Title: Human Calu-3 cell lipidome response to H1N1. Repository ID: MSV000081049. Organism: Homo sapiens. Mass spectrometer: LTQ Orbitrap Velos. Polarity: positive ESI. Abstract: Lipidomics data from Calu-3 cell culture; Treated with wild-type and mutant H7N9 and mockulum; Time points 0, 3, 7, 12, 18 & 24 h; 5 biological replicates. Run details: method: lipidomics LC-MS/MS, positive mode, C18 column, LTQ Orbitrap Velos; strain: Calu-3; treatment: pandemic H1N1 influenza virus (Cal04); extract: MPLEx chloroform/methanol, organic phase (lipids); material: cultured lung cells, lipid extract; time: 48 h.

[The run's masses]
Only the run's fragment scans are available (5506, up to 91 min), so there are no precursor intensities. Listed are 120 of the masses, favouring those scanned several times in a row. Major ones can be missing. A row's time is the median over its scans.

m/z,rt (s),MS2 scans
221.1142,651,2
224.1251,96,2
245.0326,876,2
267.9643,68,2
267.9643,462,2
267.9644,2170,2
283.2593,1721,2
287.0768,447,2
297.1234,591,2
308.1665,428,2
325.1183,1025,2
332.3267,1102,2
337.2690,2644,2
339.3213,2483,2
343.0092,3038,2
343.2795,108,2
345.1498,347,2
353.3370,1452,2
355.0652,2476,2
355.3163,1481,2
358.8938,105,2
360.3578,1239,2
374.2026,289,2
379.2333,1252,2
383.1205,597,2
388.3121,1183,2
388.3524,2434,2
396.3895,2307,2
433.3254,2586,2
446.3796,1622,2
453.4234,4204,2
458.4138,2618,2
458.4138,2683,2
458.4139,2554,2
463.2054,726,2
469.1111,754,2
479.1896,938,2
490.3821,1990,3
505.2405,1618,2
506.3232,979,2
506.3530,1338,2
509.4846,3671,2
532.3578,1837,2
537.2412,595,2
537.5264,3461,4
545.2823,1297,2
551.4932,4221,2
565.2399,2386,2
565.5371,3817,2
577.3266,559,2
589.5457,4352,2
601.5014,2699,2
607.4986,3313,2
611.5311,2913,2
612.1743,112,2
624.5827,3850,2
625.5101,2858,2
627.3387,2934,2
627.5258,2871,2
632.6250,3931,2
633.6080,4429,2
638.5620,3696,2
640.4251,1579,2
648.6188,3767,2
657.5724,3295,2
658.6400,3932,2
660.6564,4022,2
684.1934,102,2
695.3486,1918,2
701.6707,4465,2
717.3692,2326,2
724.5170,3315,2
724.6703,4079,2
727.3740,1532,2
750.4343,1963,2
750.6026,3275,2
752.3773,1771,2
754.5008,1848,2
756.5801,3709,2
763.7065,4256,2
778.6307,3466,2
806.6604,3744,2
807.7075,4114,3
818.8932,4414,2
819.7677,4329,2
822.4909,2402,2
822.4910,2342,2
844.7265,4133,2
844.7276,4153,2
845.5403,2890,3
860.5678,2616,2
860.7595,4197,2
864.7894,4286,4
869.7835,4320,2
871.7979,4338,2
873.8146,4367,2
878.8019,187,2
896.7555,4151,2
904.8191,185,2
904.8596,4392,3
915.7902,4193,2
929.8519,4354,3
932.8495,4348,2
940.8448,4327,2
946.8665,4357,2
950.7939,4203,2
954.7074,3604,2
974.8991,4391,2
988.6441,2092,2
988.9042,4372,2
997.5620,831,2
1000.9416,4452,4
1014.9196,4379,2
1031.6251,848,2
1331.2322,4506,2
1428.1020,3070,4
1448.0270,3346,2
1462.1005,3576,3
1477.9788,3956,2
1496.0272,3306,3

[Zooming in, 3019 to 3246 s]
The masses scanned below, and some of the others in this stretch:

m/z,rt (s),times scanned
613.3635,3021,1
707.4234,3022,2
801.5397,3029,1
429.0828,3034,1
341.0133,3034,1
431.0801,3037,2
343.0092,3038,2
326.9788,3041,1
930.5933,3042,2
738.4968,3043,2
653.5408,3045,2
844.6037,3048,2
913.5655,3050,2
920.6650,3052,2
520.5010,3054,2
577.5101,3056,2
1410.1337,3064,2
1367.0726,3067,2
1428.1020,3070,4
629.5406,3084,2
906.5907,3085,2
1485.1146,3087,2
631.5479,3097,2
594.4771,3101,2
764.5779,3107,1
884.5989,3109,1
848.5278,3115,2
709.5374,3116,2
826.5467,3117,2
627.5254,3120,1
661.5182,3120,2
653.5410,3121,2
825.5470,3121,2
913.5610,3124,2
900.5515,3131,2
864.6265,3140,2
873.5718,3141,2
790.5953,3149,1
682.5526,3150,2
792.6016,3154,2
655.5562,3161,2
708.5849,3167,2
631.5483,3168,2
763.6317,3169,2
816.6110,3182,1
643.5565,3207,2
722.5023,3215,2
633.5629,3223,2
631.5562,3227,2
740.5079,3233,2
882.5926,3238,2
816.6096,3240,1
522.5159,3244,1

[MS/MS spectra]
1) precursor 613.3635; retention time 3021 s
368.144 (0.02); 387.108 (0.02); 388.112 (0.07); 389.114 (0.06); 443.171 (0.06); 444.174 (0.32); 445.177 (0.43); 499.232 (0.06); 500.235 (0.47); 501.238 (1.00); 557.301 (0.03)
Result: Tentative formulas, best first: C36H54O6P+, score 0.12. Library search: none.

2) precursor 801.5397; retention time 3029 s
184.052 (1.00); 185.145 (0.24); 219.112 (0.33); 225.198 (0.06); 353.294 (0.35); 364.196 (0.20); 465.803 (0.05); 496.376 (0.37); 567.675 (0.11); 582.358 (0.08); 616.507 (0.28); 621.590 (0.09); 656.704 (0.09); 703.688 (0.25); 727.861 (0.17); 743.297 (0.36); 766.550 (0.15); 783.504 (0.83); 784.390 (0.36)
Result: Tentatively the lipid PS 36:4 (C42H74NO10P, [M+NH4]+).
Annotated peaks:
  219.112 C12H15N2O2+
  496.376 C25H55NO6P+
  582.358 C31H53NO7P+
  616.507 C35H71NO5P+ (C7H7NO5 lost)
  621.590 C39H77N2O3+ (C3HO7P lost)
  783.504 C42H74NO10P+•

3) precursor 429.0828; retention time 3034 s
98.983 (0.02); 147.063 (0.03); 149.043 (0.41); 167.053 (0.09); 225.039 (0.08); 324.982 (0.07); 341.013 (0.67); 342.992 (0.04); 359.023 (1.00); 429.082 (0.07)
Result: Reads as magnesium adduct ion (MgC18H19N3O6S+).

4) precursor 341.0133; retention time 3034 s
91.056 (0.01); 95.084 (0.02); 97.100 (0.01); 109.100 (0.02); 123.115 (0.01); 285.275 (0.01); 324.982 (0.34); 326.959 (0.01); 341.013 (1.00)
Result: Tentative formulas, best first: C19H11Cl2O2+, score 0.12. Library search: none.

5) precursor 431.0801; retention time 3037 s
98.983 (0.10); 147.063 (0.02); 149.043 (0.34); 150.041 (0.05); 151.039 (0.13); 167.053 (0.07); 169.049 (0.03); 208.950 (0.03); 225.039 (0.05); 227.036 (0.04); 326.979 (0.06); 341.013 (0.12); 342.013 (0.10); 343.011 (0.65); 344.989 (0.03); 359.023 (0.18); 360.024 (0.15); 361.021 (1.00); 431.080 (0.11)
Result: Reads as inorganic or metal-containing ion. A better scan would help confirm this.

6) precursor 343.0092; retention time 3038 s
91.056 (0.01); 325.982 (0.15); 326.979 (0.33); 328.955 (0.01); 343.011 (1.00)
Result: Reads as inorganic or metal-containing ion.

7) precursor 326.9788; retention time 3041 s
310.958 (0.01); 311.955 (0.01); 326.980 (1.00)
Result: Reads as inorganic or metal-containing ion. A better scan would help confirm this.

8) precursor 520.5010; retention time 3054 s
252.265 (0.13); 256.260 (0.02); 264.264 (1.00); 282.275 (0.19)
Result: Best ion formula, uncertain: C34H64NO2+. The selected precursor is its M+2 isotope peak.

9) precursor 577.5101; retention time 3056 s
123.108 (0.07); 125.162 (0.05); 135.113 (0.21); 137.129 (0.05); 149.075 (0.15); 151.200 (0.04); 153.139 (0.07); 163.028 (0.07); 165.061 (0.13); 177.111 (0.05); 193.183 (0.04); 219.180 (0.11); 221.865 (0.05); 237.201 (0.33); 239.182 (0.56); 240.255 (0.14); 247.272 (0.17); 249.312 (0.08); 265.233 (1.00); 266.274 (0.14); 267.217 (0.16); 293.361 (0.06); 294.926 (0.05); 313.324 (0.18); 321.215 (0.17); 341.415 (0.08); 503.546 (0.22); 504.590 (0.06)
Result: Low-mass fragments fit 153.139 C9H17N2+, 135.113 C5H15N2O2+. No confident formula. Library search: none.

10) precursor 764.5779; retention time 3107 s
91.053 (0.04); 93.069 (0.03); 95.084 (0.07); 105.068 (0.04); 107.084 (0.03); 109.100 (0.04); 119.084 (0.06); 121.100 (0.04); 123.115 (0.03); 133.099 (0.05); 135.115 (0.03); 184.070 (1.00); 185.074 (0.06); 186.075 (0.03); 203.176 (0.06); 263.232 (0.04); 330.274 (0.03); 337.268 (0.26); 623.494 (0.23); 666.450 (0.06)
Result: Best ion formula, uncertain: C41H83NO9P+. A better scan would help confirm this.

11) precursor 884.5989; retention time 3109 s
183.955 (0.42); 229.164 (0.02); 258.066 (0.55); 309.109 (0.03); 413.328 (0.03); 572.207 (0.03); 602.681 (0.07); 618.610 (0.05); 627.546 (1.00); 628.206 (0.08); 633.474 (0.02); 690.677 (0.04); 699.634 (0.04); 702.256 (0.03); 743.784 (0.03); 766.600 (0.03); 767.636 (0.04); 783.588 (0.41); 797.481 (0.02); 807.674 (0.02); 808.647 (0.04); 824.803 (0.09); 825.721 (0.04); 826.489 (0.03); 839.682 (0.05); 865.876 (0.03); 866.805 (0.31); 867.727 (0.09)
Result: Best ion formula, uncertain: C48H87NO11P+. A better scan would help confirm this.
Annotated peaks:
  627.546 C38H76O4P+
  783.588 C45H84O8P+ (C3H3NO3 lost)

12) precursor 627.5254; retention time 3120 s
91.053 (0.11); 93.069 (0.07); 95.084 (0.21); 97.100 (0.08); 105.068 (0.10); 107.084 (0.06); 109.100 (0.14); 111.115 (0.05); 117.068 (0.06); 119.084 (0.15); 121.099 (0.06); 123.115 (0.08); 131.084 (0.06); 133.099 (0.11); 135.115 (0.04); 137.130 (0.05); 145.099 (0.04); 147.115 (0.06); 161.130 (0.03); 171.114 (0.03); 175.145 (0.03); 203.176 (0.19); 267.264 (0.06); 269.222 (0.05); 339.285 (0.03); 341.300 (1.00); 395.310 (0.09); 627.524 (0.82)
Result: Best ion formula, uncertain: C41H69O4+. The selected precursor is its M+2 isotope peak.

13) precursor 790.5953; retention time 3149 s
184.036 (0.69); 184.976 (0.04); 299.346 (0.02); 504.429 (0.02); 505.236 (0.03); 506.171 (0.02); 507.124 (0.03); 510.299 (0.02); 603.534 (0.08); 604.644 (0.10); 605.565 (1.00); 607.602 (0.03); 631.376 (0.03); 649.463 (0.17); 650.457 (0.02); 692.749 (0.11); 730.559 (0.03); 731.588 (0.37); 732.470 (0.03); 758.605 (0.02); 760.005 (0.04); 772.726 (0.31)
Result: Tentatively the lipid PS O-37:1 (C43H84NO9P, [M+H]+). A better scan would help confirm this.
Annotated peaks:
  184.036 C4H11NO5P+
  603.534 C39H71O4+
  605.565 C36H78O4P+ (C7H7NO5 lost)

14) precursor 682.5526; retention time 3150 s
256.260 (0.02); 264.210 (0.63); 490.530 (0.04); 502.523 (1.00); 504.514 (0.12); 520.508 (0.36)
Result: Reads as inorganic or metal-containing ion. A better scan would help confirm this.

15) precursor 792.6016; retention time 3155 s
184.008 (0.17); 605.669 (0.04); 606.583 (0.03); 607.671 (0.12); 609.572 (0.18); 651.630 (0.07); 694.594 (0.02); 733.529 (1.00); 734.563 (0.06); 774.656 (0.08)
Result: Best ion formula, uncertain: C43H85NO9P+. The selected precursor is its M+2 isotope peak.

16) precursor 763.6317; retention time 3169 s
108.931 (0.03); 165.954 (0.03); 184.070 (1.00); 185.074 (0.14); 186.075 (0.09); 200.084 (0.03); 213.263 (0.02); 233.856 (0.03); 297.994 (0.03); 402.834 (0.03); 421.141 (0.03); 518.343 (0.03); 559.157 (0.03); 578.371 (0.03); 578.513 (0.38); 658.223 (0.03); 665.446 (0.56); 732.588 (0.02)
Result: Best ion formula, uncertain: C42H88N2O7P+.

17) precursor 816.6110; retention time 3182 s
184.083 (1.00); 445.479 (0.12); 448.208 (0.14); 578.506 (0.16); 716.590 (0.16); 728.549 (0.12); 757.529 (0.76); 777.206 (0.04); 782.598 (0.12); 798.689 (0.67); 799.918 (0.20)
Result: Best ion formula, uncertain: C45H87NO9P+. A better scan would help confirm this.

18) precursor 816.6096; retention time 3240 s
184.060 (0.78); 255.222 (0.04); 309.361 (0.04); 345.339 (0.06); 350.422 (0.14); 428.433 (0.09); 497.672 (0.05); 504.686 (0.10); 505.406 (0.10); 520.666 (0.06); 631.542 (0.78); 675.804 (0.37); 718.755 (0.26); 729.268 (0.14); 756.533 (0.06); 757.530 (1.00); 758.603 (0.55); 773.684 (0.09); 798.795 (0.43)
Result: Best ion formula, uncertain: C45H87NO9P+. A better scan would help confirm this.

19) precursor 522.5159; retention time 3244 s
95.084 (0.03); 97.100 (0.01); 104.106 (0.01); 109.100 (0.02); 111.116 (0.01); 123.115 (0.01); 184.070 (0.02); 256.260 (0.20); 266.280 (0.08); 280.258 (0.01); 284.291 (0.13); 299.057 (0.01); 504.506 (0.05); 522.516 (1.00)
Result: Best ion formula, uncertain: C34H66NO2+. The selected precursor is its M+2 isotope peak.

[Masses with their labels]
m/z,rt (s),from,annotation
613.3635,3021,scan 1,unlabelled
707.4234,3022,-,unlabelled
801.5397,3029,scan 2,"tentatively PS 36:4, C42H74NO10P [M+NH4]+"
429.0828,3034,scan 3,probably a magnesium adduct ion
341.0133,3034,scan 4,unlabelled
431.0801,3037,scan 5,probably an inorganic or metal-containing ion
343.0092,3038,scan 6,probably an inorganic or metal-containing ion
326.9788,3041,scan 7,probably an inorganic or metal-containing ion
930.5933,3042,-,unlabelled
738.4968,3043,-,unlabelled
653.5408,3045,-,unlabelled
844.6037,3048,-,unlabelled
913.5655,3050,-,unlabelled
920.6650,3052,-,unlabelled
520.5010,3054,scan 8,perhaps an isotope peak of C34H64NO2+
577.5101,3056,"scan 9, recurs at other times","unlabelled (perhaps background, or a peak's tail)"
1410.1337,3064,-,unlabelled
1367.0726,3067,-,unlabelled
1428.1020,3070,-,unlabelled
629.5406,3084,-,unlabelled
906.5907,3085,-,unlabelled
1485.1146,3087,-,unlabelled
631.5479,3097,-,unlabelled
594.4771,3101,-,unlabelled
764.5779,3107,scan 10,tentatively C41H83NO9P+
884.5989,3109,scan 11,tentatively C48H87NO11P+
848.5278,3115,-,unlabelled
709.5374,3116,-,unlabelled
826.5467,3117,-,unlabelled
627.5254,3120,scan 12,perhaps an isotope peak of C41H69O4+
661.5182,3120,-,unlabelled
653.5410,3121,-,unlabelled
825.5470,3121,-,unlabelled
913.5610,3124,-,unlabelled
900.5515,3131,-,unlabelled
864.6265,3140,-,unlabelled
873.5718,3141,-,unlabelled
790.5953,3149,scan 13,"tentatively PS O-37:1, C43H84NO9P [M+H]+"
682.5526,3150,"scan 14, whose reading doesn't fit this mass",unlabelled
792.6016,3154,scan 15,perhaps an isotope peak of C43H85NO9P+
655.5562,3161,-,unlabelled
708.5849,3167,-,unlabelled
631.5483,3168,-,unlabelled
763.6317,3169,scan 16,tentatively C42H88N2O7P+
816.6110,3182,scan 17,tentatively C45H87NO9P+
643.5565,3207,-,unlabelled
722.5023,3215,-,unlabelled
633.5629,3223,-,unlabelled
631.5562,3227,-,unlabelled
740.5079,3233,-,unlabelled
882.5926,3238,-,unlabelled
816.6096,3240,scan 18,tentatively C45H87NO9P+
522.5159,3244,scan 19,perhaps an isotope peak of C34H66NO2+